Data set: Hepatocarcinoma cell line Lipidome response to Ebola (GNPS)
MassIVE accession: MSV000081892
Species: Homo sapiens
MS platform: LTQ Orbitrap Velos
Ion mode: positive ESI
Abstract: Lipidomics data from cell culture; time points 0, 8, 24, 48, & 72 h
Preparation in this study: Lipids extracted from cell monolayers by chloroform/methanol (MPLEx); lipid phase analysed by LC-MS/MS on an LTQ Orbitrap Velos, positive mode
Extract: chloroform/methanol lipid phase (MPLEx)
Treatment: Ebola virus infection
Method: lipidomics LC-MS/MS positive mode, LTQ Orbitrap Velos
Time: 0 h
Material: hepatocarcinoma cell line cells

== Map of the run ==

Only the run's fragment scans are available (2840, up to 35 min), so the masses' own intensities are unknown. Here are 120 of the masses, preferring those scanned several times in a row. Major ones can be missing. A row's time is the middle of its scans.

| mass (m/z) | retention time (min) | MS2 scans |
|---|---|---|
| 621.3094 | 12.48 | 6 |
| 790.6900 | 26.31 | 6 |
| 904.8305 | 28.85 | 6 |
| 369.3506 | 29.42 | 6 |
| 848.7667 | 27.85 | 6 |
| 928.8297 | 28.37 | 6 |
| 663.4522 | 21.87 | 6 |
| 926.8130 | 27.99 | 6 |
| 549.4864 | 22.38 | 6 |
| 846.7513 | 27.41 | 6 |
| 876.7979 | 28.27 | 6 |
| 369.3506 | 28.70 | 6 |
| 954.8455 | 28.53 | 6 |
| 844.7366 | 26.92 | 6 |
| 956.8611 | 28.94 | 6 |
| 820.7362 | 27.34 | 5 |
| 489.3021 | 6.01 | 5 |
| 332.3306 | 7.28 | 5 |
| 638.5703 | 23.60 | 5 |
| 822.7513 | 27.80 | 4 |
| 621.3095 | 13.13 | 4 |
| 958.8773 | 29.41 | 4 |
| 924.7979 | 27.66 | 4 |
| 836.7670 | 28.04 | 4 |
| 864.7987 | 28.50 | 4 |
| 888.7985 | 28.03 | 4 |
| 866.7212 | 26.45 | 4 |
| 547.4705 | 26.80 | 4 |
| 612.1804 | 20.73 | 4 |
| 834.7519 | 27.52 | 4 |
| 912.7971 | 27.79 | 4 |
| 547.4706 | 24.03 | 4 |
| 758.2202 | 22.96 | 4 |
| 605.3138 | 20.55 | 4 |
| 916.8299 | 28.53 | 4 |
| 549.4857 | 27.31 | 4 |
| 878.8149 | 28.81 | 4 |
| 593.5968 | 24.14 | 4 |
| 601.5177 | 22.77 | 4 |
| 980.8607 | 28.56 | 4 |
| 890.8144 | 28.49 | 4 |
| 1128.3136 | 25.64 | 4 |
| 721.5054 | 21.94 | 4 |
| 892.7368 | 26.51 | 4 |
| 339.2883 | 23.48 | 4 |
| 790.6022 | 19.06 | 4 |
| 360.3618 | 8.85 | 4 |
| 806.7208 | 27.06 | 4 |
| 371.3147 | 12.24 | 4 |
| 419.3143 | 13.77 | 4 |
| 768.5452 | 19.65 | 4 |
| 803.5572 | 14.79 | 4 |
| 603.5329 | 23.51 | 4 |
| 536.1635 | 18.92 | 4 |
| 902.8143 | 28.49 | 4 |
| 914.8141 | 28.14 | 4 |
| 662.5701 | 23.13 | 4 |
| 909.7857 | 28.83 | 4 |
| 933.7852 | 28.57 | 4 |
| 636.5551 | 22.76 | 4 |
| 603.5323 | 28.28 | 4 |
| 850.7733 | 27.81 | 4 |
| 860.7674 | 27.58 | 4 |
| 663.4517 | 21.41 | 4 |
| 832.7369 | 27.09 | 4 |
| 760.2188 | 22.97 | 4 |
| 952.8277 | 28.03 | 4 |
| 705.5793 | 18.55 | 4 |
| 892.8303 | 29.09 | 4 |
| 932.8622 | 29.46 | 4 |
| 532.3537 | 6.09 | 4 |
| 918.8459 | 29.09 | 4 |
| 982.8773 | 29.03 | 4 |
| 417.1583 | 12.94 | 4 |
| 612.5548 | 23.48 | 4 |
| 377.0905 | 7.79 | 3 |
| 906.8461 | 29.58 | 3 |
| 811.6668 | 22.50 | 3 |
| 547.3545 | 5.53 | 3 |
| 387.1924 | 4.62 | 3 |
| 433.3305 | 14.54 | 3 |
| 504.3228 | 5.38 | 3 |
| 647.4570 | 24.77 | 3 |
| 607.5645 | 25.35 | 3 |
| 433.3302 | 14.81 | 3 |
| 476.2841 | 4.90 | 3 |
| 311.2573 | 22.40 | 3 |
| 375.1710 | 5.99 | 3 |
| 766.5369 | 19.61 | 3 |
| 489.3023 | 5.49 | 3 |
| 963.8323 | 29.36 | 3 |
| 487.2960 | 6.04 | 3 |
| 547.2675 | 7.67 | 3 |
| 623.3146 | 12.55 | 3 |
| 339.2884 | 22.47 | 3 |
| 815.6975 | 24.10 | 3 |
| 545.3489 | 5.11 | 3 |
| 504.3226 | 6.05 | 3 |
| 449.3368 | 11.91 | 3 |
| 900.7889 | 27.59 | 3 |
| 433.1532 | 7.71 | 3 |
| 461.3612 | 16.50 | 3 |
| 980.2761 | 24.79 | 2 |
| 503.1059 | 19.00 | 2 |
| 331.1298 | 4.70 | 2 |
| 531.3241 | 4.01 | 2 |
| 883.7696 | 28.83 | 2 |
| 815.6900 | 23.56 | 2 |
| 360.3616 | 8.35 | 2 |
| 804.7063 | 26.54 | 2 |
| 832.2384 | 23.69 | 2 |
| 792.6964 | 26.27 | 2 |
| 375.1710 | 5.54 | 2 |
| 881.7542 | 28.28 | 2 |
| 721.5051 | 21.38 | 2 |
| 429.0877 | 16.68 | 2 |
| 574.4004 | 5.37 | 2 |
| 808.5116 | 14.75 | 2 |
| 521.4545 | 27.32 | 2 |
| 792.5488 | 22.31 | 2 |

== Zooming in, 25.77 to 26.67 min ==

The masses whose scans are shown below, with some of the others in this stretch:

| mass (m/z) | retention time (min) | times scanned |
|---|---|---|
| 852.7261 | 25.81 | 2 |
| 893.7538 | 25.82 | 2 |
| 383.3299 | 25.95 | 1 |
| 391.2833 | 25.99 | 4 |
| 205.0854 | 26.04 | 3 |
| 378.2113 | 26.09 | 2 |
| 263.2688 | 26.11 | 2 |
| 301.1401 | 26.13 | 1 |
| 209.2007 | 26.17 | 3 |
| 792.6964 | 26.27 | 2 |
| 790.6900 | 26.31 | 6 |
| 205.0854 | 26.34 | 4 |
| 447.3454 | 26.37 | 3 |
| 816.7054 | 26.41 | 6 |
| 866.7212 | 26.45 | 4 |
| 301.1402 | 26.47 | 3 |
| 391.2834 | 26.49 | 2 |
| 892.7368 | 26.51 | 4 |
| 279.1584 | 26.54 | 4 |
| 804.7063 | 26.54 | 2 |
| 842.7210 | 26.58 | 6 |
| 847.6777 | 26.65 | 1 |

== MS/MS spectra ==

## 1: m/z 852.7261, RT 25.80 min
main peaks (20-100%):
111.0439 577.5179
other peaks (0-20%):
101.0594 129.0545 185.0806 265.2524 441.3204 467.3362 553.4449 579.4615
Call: Fragment formulas: 579.4615 C35H63O6+, 577.5179 C37H69O4+, 553.4449 C33H61O6+, 185.0806 C9H13O4+, 129.0545 C6H9O3+, 111.0439 C6H7O2+. Tentative composition C51H98NO8+.

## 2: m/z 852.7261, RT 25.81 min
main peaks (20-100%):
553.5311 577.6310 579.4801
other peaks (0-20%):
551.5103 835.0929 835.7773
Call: Ion formula C51H98NO8+; adduct and structure open. A better scan would help confirm this.

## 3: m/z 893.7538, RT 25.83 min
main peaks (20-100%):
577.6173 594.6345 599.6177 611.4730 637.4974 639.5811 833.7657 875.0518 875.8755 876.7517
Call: Ion formula C53H101N2O8+; adduct and structure open. This ion alone may not settle the call.

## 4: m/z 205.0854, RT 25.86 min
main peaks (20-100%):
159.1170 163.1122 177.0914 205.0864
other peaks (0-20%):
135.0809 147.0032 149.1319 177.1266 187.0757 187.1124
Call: Precursor loses H2O to 187.0757, CO to 177.0914. Tentative composition C12H13O3+. A better scan would help confirm this.

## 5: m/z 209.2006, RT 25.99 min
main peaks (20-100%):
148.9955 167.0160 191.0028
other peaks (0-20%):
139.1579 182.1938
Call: Likely siloxane background ion. A better scan would help confirm this.

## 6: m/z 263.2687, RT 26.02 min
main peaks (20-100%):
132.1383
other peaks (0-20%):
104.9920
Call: Tentative composition C14H35N2O2+.

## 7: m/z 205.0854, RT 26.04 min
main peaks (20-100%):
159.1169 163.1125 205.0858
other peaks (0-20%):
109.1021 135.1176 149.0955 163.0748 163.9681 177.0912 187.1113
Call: Precursor loses CO to 177.0912, C2H2O to 163.0748. Tentative composition C12H13O3+. A better scan would help confirm this.

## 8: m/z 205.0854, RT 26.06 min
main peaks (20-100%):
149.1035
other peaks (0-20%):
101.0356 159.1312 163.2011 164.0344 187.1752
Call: Tentative composition C12H13O3+. A better scan would help confirm this. Much of the strong signal is not assigned to this ion.

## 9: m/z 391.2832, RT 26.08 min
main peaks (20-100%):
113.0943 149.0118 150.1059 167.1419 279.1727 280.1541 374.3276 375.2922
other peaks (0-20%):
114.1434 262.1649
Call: Tentative composition C24H39O4+. Much of the strong signal is not assigned to this ion.

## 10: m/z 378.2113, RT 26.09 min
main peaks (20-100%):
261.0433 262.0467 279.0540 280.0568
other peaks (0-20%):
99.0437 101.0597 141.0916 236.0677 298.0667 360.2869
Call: Fragments with one fitting formula: 141.0916 C8H13O2+, 101.0597 C5H9O2+, 99.0437 C5H7O2+.

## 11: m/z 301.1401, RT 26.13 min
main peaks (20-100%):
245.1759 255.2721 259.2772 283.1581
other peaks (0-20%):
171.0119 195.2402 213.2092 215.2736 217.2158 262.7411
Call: Ion formula C16H22NaO4+; adduct and structure open. This ion alone may not settle the call.

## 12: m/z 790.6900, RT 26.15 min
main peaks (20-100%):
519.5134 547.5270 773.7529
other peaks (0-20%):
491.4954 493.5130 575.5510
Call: Ion formula C49H92NO6+; adduct and structure open. A better scan would help confirm this.

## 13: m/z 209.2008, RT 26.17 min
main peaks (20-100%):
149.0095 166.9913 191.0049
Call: Likely siloxane background ion. A better scan would help confirm this.

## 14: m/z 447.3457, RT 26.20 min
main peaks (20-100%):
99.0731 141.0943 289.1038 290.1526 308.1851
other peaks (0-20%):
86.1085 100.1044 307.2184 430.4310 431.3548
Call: Tentative composition C28H47O4+. Much of the strong signal is not assigned to this ion.

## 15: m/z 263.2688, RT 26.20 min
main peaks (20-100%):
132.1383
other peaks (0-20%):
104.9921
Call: Tentative composition C14H35N2O2+.

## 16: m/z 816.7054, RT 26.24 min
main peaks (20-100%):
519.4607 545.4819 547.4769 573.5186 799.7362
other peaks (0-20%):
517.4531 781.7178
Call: Tentative composition C51H94NO6+. A better scan would help confirm this.

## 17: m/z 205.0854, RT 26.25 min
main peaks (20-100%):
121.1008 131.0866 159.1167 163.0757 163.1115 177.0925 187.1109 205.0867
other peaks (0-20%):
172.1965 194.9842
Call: Precursor loses C2H2O to 163.0757, C2H2O3 to 131.0866. Tentative composition C12H13O3+. A better scan would help confirm this.

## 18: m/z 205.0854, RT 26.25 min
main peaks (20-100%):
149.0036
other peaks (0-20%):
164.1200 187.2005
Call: Tentative composition C12H13O3+. A better scan would help confirm this. Much of the strong signal is not assigned to this ion.

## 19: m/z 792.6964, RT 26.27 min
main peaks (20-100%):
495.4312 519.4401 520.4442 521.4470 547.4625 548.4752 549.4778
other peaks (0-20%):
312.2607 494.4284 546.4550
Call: Tentative composition C49H92NO6+. The selected precursor is its M+2 isotope peak.

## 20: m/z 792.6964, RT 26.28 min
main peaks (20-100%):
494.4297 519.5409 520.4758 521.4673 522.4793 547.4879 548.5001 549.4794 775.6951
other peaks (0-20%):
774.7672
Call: Tentative composition C49H92NO6+. The selected precursor is its M+2 isotope peak.

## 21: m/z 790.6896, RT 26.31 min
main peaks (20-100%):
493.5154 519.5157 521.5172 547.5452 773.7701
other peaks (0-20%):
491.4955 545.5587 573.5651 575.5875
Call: Ion formula C49H92NO6+; adduct and structure open. A better scan would help confirm this.

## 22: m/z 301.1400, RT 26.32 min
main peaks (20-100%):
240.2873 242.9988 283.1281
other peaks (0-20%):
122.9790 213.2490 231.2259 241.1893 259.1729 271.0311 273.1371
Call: Tentative composition C16H22NaO4+. A better scan would help confirm this.

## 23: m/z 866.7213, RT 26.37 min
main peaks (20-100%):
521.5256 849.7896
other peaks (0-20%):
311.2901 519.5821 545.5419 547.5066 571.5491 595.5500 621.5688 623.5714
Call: Ion formula C55H96NO6+; adduct and structure open. A better scan would help confirm this.

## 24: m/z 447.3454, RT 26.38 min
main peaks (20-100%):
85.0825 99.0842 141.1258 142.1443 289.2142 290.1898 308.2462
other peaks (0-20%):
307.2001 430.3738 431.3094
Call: Tentative composition C28H47O4+. A better scan would help confirm this. Much of the strong signal is not assigned to this ion.

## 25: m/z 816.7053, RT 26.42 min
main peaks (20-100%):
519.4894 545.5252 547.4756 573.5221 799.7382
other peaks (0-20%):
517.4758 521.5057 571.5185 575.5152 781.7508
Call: Tentative composition C51H94NO6+.

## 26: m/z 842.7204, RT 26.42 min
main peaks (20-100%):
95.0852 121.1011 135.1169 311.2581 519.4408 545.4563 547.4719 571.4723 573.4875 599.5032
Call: Fragments: 573.4875 C37H65O4+, 571.4723 C37H63O4+, 545.4563 C35H61O4+. [M+NH4]+ of TG 50:5, C53H92O6 (rule-based lipid annotation).

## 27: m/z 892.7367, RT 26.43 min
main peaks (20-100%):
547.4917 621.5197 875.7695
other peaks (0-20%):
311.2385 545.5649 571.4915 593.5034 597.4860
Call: Likely formula C57H94O6 ([M+NH4]+, ion C57H98NO6+). Likely class: Glycerolipids. A better scan would help confirm this.

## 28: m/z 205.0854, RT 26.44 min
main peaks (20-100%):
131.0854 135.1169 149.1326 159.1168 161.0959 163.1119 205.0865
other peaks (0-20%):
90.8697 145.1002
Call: Precursor loses CO2 to 161.0959, C2H2O3 to 131.0854. Tentative composition C12H13O3+. This spectrum alone may not be enough to confirm it.

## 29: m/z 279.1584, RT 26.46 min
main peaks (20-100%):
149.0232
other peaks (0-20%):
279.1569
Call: Likely formula C16H22O4 ([M+H]+, ion C16H23O4+). Likely class: Benzene and substituted derivatives.
Chance of each structure for C16H22O4 [M+H]+: Dibutyl phthalate, CCCCOC(=O)c1ccccc1C(=O)OCCCC 27% | Octyl hydrogen phthalate, CCCCCCCCOC(=O)c1ccccc1C(=O)O 6% | Diisobutyl phthalate, CC(C)COC(=O)c1ccccc1C(=O)OCC(C)C 6% | none of these 61%

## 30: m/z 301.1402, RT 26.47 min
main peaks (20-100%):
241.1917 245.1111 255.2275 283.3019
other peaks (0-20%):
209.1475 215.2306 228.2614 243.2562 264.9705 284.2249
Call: Tentative composition C16H22NaO4+. A better scan would help confirm this.

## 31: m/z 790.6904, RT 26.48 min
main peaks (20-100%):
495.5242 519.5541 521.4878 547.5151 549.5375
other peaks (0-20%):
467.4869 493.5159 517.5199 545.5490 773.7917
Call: Ion formula C49H92NO6+; adduct and structure open. A better scan would help confirm this.

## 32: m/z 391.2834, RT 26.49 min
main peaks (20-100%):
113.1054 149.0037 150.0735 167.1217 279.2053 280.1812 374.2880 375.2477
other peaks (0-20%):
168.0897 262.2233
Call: Tentative composition C24H39O4+. A better scan would help confirm this. Much of the strong signal is not assigned to this ion.

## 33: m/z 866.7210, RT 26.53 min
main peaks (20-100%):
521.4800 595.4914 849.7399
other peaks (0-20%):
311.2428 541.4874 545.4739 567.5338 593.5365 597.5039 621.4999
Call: Fragments: 595.4914 C36H67O6+, 567.5338 C36H71O4+. Ion formula C55H96NO6+; adduct and structure open. Likely class: Glycerolipids.

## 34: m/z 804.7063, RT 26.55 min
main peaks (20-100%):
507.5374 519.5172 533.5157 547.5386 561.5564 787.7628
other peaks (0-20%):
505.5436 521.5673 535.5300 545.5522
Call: Ion formula C50H94NO6+; adduct and structure open. A better scan would help confirm this.

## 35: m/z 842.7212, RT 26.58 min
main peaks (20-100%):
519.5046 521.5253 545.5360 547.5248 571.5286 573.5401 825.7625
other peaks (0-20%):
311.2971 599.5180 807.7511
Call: Tentative composition C53H96NO6+.

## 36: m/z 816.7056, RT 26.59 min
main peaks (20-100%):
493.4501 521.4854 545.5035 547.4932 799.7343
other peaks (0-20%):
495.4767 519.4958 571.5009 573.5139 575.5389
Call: Tentative composition C51H94NO6+.

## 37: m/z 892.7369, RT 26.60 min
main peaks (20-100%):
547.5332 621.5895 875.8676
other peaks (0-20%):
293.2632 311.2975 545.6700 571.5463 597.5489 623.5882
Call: Tentative composition C57H98NO6+. A better scan would help confirm this.

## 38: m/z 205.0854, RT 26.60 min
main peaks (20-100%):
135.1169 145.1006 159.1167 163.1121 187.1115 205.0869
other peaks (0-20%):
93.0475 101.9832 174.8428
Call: Tentative composition C12H13O3+. This spectrum alone may not be enough to confirm it.

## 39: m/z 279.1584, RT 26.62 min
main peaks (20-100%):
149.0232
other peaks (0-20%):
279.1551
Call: Likely formula C16H22O4 ([M+H]+, ion C16H23O4+). Likely class: Benzene and substituted derivatives.
Chance of each structure for C16H22O4 [M+H]+: Dibutyl phthalate, CCCCOC(=O)c1ccccc1C(=O)OCCCC 29% | Diisobutyl phthalate, CC(C)COC(=O)c1ccccc1C(=O)OCC(C)C 8% | Octyl hydrogen phthalate, CCCCCCCCOC(=O)c1ccccc1C(=O)O 7% | none of these 56%

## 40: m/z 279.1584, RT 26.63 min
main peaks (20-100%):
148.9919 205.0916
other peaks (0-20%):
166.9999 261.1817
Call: Tentative composition C16H23O4+. Much of the strong signal is not assigned to this ion.

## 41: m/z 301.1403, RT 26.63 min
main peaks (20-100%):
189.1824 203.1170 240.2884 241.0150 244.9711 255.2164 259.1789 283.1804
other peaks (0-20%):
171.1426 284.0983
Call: Ion formula C16H22NaO4+; adduct and structure open. This ion alone may not settle the call.

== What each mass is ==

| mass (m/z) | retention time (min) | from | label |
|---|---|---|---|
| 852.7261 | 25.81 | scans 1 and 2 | tentatively C51H98NO8+ |
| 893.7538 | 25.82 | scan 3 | probably C53H101N2O8+ |
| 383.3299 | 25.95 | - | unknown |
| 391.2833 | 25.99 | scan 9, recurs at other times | tentatively C24H39O4+ (the spectrum may be mixed) (perhaps background, or a peak's tail) |
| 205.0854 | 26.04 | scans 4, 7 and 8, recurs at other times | tentatively C12H13O3+ (perhaps background, or a peak's tail) |
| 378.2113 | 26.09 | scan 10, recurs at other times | unknown (perhaps background, or a peak's tail) |
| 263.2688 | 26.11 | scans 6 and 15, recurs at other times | tentatively C14H35N2O2+ (perhaps background, or a peak's tail) |
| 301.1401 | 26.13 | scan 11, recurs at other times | probably C16H22NaO4+ (perhaps background, or a peak's tail) |
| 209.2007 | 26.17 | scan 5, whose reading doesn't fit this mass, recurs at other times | unknown (perhaps background, or a peak's tail) |
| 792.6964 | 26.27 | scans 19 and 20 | perhaps an isotope peak of C49H92NO6+ |
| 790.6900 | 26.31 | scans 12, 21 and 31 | probably C49H92NO6+ |
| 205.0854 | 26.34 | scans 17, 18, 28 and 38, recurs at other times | tentatively C12H13O3+ (perhaps background, or a peak's tail) |
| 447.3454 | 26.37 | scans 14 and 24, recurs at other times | tentatively C28H47O4+ (the spectrum may be mixed) (perhaps background, or a peak's tail) |
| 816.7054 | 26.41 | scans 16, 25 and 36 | tentatively C51H94NO6+ |
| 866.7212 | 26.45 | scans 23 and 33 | probably C55H96NO6+ |
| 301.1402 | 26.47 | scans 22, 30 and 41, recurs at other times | tentatively C16H22NaO4+ (perhaps background, or a peak's tail) |
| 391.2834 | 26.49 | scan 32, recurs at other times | tentatively C24H39O4+ (the spectrum may be mixed) (perhaps background, or a peak's tail) |
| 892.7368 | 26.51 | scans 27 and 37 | probably C57H94O6 [M+NH4]+ |
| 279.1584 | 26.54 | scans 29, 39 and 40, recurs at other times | probably C16H22O4 [M+H]+ (perhaps background, or a peak's tail) |
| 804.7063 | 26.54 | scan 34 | probably C50H94NO6+ |
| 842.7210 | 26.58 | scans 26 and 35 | TG 50:5, C53H92O6 [M+NH4]+ |
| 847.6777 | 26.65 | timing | probably [M+Na]+ of the molecule that gives 842.7210 (TG 50:5) |

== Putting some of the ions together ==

- At 26.58 min, 2 masses probably come from one molecule, TG 50:5 (C53H92O6): 842.7210 [M+NH4]+ and 847.6777 [M+Na]+.